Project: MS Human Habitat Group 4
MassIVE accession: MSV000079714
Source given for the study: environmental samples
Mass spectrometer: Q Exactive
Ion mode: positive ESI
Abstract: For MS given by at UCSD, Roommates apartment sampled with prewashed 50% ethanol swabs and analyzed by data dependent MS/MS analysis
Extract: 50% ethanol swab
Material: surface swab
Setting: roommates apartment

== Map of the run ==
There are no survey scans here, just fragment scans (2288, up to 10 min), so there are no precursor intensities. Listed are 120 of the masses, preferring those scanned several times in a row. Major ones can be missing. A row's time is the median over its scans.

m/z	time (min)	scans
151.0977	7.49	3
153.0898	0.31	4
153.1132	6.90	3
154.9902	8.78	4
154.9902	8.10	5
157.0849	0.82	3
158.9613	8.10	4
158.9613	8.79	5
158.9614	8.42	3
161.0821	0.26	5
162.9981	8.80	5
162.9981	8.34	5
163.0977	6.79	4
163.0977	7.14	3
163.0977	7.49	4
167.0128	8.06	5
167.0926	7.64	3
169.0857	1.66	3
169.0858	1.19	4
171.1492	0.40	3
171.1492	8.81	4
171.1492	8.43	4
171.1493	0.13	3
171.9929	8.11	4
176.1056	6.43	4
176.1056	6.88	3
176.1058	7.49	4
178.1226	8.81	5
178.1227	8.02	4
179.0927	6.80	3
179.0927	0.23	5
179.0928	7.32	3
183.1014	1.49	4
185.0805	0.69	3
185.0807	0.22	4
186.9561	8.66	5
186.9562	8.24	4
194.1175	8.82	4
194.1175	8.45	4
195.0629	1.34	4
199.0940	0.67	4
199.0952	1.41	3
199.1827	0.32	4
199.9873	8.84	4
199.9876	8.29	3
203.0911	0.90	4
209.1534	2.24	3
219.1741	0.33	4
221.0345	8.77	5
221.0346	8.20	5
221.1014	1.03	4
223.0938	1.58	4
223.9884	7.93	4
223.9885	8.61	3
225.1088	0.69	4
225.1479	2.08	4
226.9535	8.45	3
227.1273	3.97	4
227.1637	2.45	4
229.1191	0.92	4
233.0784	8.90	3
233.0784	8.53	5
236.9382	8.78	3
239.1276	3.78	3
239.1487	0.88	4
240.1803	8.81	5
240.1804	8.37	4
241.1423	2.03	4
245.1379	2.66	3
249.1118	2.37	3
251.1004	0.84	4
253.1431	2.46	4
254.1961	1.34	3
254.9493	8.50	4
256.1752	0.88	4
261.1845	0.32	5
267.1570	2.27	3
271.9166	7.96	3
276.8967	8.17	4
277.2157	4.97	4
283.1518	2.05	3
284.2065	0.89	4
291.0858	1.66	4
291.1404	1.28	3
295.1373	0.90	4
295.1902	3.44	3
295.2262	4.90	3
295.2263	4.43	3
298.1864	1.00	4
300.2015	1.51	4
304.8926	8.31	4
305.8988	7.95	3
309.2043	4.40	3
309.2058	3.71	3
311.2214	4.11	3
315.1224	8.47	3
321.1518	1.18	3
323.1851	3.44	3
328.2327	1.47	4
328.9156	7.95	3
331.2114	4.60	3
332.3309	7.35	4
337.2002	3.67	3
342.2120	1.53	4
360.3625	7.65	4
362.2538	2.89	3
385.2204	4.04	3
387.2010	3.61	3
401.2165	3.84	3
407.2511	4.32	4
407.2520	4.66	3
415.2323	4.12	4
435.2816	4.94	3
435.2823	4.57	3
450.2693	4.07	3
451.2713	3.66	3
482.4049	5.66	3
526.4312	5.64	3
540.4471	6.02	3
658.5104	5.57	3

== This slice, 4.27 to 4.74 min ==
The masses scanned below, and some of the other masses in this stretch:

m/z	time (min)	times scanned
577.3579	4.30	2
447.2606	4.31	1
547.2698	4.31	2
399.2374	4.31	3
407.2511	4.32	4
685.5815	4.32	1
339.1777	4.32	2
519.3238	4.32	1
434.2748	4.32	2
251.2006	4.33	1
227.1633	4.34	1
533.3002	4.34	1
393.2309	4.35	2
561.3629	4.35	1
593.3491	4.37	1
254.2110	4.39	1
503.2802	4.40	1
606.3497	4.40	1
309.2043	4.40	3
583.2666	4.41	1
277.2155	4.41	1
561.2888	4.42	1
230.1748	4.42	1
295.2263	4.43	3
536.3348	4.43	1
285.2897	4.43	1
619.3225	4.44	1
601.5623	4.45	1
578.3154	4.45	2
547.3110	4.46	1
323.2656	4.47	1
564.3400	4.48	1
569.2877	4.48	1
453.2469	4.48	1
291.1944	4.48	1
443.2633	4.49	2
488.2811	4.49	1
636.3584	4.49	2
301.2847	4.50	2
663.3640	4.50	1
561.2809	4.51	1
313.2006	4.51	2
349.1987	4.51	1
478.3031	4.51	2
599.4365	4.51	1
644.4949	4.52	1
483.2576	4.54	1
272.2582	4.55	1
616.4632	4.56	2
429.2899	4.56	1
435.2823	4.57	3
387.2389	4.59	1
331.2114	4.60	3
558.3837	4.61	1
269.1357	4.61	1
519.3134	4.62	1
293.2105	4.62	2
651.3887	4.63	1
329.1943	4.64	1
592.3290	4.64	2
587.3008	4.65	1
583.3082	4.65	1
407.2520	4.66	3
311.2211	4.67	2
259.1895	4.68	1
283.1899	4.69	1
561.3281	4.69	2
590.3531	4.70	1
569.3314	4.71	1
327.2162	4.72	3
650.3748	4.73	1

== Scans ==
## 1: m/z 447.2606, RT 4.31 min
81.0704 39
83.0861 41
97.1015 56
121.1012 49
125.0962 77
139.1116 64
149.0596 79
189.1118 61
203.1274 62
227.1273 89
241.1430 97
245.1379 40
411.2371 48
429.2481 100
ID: Best ion formula, uncertain: C22H39O9+.
Peak formulas, by exact mass: 81.0704 = C6H9+ | 83.0861 = C6H11+ | 97.1015 = C7H13+ | 121.1012 = C9H13+ | 139.1116 = C9H15O+ | 149.0596 = C9H9O2+ | 189.1118 = C9H17O4+ | 203.1274 = C10H19O4+ | 227.1273 = C12H19O4+ | 241.1430 = C13H21O4+ | 245.1379 = C12H21O5+ | 411.2371 = C22H35O7+ (loss of 2 H2O) | 429.2481 = C22H37O8+ (loss of H2O)

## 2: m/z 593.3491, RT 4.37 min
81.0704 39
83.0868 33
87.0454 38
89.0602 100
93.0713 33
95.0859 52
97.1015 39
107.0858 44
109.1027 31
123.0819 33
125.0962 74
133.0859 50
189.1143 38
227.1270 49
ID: Fragments with one fitting formula: 107.0858 C8H11+, 97.1015 C7H13+, 95.0859 C7H11+, 89.0602 C4H9O2+, 81.0704 C6H9+. Often a marker: 89.0602 (polyethylene glycol unit); isomers are possible. Formula: undetermined. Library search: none.

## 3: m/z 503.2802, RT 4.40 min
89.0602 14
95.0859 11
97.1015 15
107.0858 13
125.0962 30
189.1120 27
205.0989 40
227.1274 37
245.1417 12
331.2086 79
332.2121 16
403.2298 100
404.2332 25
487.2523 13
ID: Fragments with one fitting formula: 107.0858 C8H11+, 97.1015 C7H13+, 95.0859 C7H11+, 89.0602 C4H9O2+. Formula: undetermined. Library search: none.

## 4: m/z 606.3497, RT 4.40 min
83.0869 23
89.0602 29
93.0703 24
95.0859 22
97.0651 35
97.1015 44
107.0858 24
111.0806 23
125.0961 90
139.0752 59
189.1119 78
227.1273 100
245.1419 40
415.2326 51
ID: Best ion formula, uncertain: C29H52NO12+. (p = 0.81).
Peak formulas, by exact mass: 89.0602 = C4H9O2+ | 93.0703 = C7H9+ | 95.0859 = C7H11+ | 97.0651 = C6H9O+ | 97.1015 = C7H13+ | 107.0858 = C8H11+ | 111.0806 = C7H11O+ | 139.0752 = C8H11O2+ | 189.1119 = C9H17O4+ | 227.1273 = C12H19O4+ | 245.1419 = C15H19NO2+• | 415.2326 = C21H35O8+

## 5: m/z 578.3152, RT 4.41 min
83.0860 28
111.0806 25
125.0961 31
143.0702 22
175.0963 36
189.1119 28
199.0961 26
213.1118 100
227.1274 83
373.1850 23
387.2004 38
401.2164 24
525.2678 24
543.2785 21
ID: Best ion formula, uncertain: C27H48NO12+.
Peak formulas, by exact mass: 83.0860 = C6H11+ | 111.0806 = C7H11O+ | 143.0702 = C7H11O3+ | 175.0963 = C8H15O4+ | 189.1119 = C9H17O4+ | 199.0961 = C10H15O4+ | 213.1118 = C11H17O4+ | 227.1274 = C12H19O4+ | 373.1850 = C18H29O8+ | 387.2004 = C19H31O8+ | 401.2164 = C20H33O8+ | 543.2785 = C27H43O11+ (loss of H2O + NH3)

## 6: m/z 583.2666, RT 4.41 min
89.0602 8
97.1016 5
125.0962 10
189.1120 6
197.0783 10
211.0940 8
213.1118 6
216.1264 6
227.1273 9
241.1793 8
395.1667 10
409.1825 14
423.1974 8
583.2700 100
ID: Fragments with one fitting formula: 97.1016 C7H13+, 89.0602 C4H9O2+. Often a marker: 89.0602 (polyethylene glycol unit); isomers are possible. Formula: undetermined. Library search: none.

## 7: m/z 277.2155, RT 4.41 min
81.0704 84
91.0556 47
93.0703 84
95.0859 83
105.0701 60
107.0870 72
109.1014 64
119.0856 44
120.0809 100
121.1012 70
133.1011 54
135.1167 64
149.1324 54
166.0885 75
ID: Fragments with one fitting formula: 149.1324 C11H17+, 135.1167 C10H15+, 121.1012 C9H13+, 119.0856 C9H11+, 109.1014 C8H13+, 105.0701 C8H9+, 95.0859 C7H11+, 93.0703 C7H9+, 81.0704 C6H9+. Formula: undetermined. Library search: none.

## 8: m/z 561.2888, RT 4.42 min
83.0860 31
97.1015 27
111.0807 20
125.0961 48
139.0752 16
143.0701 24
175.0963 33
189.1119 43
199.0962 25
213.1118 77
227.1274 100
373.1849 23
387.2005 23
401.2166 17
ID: Best ion formula, uncertain: C27H45O12+.
Peak formulas, by exact mass: 83.0860 = C6H11+ | 97.1015 = C7H13+ | 111.0807 = C7H11O+ | 139.0752 = C8H11O2+ | 143.0701 = C7H11O3+ | 175.0963 = C8H15O4+ | 189.1119 = C9H17O4+ | 199.0962 = C10H15O4+ | 213.1118 = C11H17O4+ | 227.1274 = C12H19O4+ | 373.1849 = C18H29O8+ | 387.2005 = C19H31O8+ | 401.2166 = C20H33O8+

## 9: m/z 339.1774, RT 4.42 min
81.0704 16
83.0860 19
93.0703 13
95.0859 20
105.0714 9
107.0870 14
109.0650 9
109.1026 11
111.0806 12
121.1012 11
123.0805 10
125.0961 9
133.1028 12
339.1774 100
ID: Best ion formula, uncertain: C16H28NaO6+. This ion alone may not settle the call. (p = 0.69).
Peak formulas, by exact mass: 81.0704 = C6H9+ | 83.0860 = C6H11+ | 93.0703 = C7H9+ | 95.0859 = C7H11+ | 109.0650 = C7H9O+ | 111.0806 = C7H11O+ | 121.1012 = C9H13+ | 339.1774 = C16H28NaO6+ precursor

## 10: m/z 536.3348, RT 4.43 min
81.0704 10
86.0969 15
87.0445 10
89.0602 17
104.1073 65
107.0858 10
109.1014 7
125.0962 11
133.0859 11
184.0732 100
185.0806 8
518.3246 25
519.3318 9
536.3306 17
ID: Tentatively the lipid LPC 18:2;O (C26H50NO8P, [M+H]+). (p = 0.78).
Peak formulas, by exact mass: 81.0704 = C6H9+ | 86.0969 = C5H12N+ | 87.0445 = C4H7O2+ | 89.0602 = C4H9O2+ | 104.1073 = C5H14NO+ | 107.0858 = C8H11+ | 109.1014 = C8H13+ | 184.0732 = C5H15NO4P+ | 185.0806 = C9H13O4+ | 518.3246 = C26H49NO7P+ (loss of H2O) | 536.3306 = C26H51NO8P+ precursor

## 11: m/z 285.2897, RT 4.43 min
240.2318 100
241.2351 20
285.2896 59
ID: [M+H]+ of C17H36N2O; probably N-[3-(Dimethylamino)propyl]dodecanamide, CCCCCCCCCCCC(=O)NCCCN(C)C or a near isomer. (p = 0.74).
Peak formulas, by exact mass: 240.2318 = C15H30NO+ (loss of C2H7N) | 285.2896 = C17H37N2O+ precursor

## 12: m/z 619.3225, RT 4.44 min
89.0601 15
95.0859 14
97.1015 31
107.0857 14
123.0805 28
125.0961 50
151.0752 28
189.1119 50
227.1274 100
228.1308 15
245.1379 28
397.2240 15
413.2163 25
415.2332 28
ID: Ranked ion formulas (unconfirmed): C32H47N2O10+, score 0.60. If right, neutral C32H46N2O10, [M+H]+. If C32H47N2O10+: assigned product ions: 415.2332 C21H35O8+, 413.2163 C21H33O8+, 397.2240 C21H33O7+, 245.1379 C12H21O5+, 227.1274 C12H19O4+, 189.1119 C9H17O4+, 151.0752 C9H11O2+, 107.0857 C8H11+, 97.1015 C7H13+, 95.0859 C7H11+, 89.0601 C4H9O2+. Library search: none.

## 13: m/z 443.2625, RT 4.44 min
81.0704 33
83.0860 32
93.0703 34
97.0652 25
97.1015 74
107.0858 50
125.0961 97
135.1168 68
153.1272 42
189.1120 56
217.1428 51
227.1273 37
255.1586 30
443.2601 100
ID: Ranked ion formulas (unconfirmed): C23H39O8+, score 0.74. If C23H39O8+: assigned product ions: 255.1586 C14H23O4+, 227.1273 C12H19O4+, 217.1428 C11H21O4+, 189.1120 C9H17O4+, 153.1272 C10H17O+, 135.1168 C10H15+, 107.0858 C8H11+, 97.1015 C7H13+, 97.0652 C6H9O+, 93.0703 C7H9+, 83.0860 C6H11+, 81.0704 C6H9+. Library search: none. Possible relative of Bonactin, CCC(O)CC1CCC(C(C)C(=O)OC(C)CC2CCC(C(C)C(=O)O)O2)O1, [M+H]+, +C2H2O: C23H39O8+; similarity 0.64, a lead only.

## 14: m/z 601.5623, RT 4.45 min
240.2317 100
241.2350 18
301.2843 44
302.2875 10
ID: Best ion formula, uncertain: C34H73N4O4+. (p = 0.87).
Peak formulas, by exact mass: 240.2317 = C15H30NO+ | 301.2843 = C17H37N2O2+

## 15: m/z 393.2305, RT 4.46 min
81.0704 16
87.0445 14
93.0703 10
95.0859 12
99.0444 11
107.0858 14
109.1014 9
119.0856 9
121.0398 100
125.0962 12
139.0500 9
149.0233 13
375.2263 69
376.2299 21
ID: Fragments with one fitting formula: 139.0500 C6H7N2O2+, 119.0856 C9H11+, 109.1014 C8H13+, 107.0858 C8H11+, 99.0444 C5H7O2+, 95.0859 C7H11+, 93.0703 C7H9+, 87.0445 C4H7O2+, 81.0704 C6H9+. Formula: undetermined. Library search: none.

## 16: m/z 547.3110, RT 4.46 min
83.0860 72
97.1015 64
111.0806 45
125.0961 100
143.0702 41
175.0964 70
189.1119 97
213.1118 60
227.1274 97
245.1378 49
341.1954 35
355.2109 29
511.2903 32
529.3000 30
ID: Best ion formula, uncertain: C27H47O11+.
Peak formulas, by exact mass: 83.0860 = C6H11+ | 97.1015 = C7H13+ | 111.0806 = C7H11O+ | 143.0702 = C7H11O3+ | 175.0964 = C8H15O4+ | 189.1119 = C9H17O4+ | 213.1118 = C11H17O4+ | 227.1274 = C12H19O4+ | 245.1378 = C12H21O5+ | 341.1954 = C18H29O6+ | 355.2109 = C19H31O6+ | 511.2903 = C27H43O9+ (loss of 2 H2O) | 529.3000 = C27H45O10+ (loss of H2O)

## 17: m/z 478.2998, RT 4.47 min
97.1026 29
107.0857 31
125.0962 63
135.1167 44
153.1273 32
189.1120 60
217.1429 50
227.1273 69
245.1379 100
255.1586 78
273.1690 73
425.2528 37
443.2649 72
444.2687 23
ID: Best ion formula, uncertain: C23H44NO9+.
Peak formulas, by exact mass: 107.0857 = C8H11+ | 135.1167 = C10H15+ | 153.1273 = C10H17O+ | 189.1120 = C9H17O4+ | 217.1429 = C11H21O4+ | 227.1273 = C12H19O4+ | 245.1379 = C12H21O5+ | 255.1586 = C14H23O4+ | 273.1690 = C14H25O5+ | 425.2528 = C23H37O7+ (loss of 2 H2O + NH3) | 443.2649 = C23H39O8+ (loss of H2O + NH3)

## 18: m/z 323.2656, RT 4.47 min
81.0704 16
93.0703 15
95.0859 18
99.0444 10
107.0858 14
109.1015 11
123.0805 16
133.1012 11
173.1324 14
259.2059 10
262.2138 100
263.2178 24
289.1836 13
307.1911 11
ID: Fragments with one fitting formula: 109.1015 C8H13+, 107.0858 C8H11+, 99.0444 C5H7O2+, 95.0859 C7H11+, 93.0703 C7H9+, 81.0704 C6H9+. Formula: undetermined. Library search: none.

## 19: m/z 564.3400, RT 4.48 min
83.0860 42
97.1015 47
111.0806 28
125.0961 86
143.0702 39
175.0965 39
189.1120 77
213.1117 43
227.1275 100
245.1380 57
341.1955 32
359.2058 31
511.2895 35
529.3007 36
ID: Best ion formula, uncertain: C27H50NO11+.
Peak formulas, by exact mass: 83.0860 = C6H11+ | 97.1015 = C7H13+ | 111.0806 = C7H11O+ | 143.0702 = C7H11O3+ | 175.0965 = C8H15O4+ | 189.1120 = C9H17O4+ | 213.1117 = C11H17O4+ | 227.1275 = C12H19O4+ | 245.1380 = C12H21O5+ | 341.1955 = C18H29O6+ | 359.2058 = C18H31O7+ | 511.2895 = C27H43O9+ (loss of 2 H2O + NH3) | 529.3007 = C27H45O10+ (loss of H2O + NH3)

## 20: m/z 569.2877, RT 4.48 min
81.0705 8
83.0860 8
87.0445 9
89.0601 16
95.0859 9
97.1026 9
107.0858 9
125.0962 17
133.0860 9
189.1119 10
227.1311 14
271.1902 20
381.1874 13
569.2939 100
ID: Fragments with one fitting formula: 107.0858 C8H11+, 95.0859 C7H11+, 89.0601 C4H9O2+, 87.0445 C4H7O2+, 83.0860 C6H11+, 81.0705 C6H9+. Often a marker: 89.0601 (polyethylene glycol unit); isomers are possible. Formula: undetermined. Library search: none.

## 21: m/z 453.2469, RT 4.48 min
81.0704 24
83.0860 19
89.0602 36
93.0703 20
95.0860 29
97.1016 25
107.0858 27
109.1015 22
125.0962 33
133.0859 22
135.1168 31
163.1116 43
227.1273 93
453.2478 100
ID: Best ion formula, uncertain: C24H37O8+. This ion alone may not settle the call. (p = 0.71).
Peak formulas, by exact mass: 81.0704 = C6H9+ | 83.0860 = C6H11+ | 89.0602 = C4H9O2+ | 93.0703 = C7H9+ | 95.0860 = C7H11+ | 97.1016 = C7H13+ | 107.0858 = C8H11+ | 109.1015 = C8H13+ | 135.1168 = C10H15+ | 163.1116 = C11H15O+ | 227.1273 = C12H19O4+ | 453.2478 = C24H37O8+ precursor

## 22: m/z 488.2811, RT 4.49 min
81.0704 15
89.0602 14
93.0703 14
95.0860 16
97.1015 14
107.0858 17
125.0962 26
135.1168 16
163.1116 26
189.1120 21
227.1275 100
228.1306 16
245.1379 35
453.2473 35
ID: Fragments with one fitting formula: 135.1168 C10H15+, 107.0858 C8H11+, 97.1015 C7H13+, 95.0860 C7H11+, 93.0703 C7H9+, 89.0602 C4H9O2+, 81.0704 C6H9+. Formula: undetermined. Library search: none.

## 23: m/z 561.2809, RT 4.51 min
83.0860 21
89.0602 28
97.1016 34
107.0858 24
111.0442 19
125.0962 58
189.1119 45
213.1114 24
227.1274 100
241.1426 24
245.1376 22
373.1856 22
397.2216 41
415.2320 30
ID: Fragments with one fitting formula: 111.0442 C6H7O2+, 107.0858 C8H11+, 97.1016 C7H13+, 89.0602 C4H9O2+, 83.0860 C6H11+. Often a marker: 89.0602 (polyethylene glycol unit); isomers are possible. Formula: undetermined. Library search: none.

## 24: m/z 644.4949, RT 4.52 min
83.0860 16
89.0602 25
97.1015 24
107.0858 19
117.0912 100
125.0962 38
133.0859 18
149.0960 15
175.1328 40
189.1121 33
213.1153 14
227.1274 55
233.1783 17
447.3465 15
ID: Likely formula C32H66O11 ([M+NH4]+, ion C32H70NO11+). A better scan would help confirm this. (p = 0.73).
Peak formulas, by exact mass: 83.0860 = C6H11+ | 89.0602 = C4H9O2+ | 97.1015 = C7H13+ | 107.0858 = C8H11+ | 117.0912 = C6H13O2+ | 149.0960 = C10H13O+ | 175.1328 = C9H19O3+ | 189.1121 = C9H17O4+ | 213.1153 = C14H15NO+• | 227.1274 = C12H19O4+ | 233.1783 = C15H23NO+•

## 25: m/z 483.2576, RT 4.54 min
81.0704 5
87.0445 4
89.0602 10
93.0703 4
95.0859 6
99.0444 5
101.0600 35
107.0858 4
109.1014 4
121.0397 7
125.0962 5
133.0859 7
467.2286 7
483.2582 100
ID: Likely formula C23H40O9 ([M+Na]+, ion C23H40NaO9+). This ion alone may not settle the call. (p = 0.78).
Peak formulas, by exact mass: 81.0704 = C6H9+ | 87.0445 = C4H7O2+ | 89.0602 = C4H9O2+ | 93.0703 = C7H9+ | 95.0859 = C7H11+ | 99.0444 = C5H7O2+ | 101.0600 = C5H9O2+ | 107.0858 = C8H11+ | 109.1014 = C8H13+ | 483.2582 = C23H40NaO9+ precursor

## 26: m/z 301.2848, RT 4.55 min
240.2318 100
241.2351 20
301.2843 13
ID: [M+H]+ of C17H36N2O2; probably lauramidopropyl dimethylamine oxide, CCCCCCCCCCCC(=O)NCCC[N+](C)(C)[O-] or a near isomer. (p = 0.76).
Peak formulas, by exact mass: 240.2318 = C15H30NO+ (loss of C2H7NO) | 301.2843 = C17H37N2O2+ precursor

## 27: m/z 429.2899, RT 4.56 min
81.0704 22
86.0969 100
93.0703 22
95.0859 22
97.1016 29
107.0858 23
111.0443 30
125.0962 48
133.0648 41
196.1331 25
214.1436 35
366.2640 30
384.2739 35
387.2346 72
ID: Fragments with one fitting formula: 111.0443 C6H7O2+, 107.0858 C8H11+, 97.1016 C7H13+, 95.0859 C7H11+, 93.0703 C7H9+, 86.0969 C5H12N+, 81.0704 C6H9+. Often a marker: 86.0969 (leucine or isoleucine immonium); isomers are possible. Formula: undetermined. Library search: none.

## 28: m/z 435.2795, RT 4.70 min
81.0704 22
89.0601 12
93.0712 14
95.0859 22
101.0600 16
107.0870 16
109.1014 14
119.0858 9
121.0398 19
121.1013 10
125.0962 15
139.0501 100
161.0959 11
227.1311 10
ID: Fragments with one fitting formula: 139.0501 C6H7N2O2+, 121.1013 C9H13+, 119.0858 C9H11+, 109.1014 C8H13+, 101.0600 C5H9O2+, 95.0859 C7H11+, 89.0601 C4H9O2+, 81.0704 C6H9+. Formula: undetermined. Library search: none.

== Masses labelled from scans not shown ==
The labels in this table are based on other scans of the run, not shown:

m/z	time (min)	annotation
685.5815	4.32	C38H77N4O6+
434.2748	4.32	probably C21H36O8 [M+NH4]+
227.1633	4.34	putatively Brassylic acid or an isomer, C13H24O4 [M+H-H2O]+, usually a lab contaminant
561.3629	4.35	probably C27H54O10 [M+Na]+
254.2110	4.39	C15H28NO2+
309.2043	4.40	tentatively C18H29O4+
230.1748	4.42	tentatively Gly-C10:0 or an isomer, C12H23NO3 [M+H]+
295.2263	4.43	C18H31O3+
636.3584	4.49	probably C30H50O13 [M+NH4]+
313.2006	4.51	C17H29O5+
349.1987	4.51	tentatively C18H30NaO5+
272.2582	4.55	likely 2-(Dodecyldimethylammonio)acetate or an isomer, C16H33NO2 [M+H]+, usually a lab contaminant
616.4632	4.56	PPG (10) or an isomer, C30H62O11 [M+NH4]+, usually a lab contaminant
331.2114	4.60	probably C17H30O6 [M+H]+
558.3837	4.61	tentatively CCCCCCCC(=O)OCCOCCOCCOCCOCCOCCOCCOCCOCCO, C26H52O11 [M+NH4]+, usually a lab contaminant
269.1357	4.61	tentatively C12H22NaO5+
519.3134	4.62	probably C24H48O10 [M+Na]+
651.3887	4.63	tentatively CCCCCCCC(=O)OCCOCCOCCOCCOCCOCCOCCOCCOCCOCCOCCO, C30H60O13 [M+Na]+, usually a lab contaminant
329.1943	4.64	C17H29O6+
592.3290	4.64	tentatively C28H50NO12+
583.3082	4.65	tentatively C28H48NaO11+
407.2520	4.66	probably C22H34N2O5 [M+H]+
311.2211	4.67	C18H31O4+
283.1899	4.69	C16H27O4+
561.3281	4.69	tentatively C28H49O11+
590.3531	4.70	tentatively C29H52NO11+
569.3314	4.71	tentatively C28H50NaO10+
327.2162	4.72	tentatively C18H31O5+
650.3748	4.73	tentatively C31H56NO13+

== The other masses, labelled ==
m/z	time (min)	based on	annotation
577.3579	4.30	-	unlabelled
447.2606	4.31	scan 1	tentatively C22H39O9+
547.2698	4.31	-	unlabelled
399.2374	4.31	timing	probably [M+H-H2O]+ of the molecule that gives 434.2748 (C21H36O8)
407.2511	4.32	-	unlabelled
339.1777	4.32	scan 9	tentatively C16H28NaO6+
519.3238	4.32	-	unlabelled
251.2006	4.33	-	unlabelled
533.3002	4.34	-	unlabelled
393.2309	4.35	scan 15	unlabelled
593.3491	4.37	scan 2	unlabelled
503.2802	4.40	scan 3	unlabelled
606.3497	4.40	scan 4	tentatively C29H52NO12+
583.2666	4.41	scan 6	unlabelled
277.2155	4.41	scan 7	unlabelled
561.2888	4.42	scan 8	tentatively C27H45O12+
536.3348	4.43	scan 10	tentatively LPC 18:2;O, C26H50NO8P [M+H]+
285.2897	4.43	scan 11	likely N-[3-(Dimethylamino)propyl]dodecanamide or an isomer, C17H36N2O [M+H]+, usually a lab contaminant
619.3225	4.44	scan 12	unlabelled
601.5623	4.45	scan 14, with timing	probably [2M+H]+ of the molecule that gives 301.2847 (likely lauramidopropyl dimethylamine oxide or an isomer), usually a lab contaminant
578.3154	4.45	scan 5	tentatively C27H48NO12+
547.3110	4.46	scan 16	tentatively C27H47O11+
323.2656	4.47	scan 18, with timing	probably [M+Na]+ of the molecule that gives 301.2847 (likely lauramidopropyl dimethylamine oxide or an isomer), usually a lab contaminant
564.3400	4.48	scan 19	tentatively C27H50NO11+
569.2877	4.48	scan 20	unlabelled
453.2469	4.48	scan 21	tentatively C24H37O8+
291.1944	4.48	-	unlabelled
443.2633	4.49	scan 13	unlabelled
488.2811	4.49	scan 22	unlabelled
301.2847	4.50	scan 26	likely lauramidopropyl dimethylamine oxide or an isomer, C17H36N2O2 [M+H]+, usually a lab contaminant
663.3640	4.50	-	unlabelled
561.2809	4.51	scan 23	unlabelled
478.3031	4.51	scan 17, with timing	probably [M+NH4]+ of the molecule that gives 483.2576 (C23H40O9)
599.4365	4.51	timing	probably [M+H]+ of the molecule that gives 616.4632 (PPG (10) or an isomer), usually a lab contaminant
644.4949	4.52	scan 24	probably C32H66O11 [M+NH4]+
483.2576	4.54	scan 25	probably C23H40O9 [M+Na]+
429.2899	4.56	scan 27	unlabelled
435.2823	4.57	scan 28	unlabelled
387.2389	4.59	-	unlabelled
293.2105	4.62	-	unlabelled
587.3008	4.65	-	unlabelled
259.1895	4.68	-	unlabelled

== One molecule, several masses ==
- At 4.32 min, 2 masses probably come from one molecule, C21H36O8: 434.2748 [M+NH4]+ and 399.2374 [M+H-H2O]+.
- At 4.50 min, 3 masses probably come from one molecule, likely lauramidopropyl dimethylamine oxide or an isomer (C17H36N2O2), usually a lab contaminant: 301.2847 [M+H]+, 323.2656 [M+Na]+ and 601.5623 [2M+H]+.
- At 4.54 min, 2 masses probably come from one molecule, C23H40O9: 483.2576 [M+Na]+ and 478.3031 [M+NH4]+.
- At 4.56 min, 2 masses probably come from one molecule, PPG (10) or an isomer (C30H62O11), usually a lab contaminant: 616.4632 [M+NH4]+ and 599.4365 [M+H]+.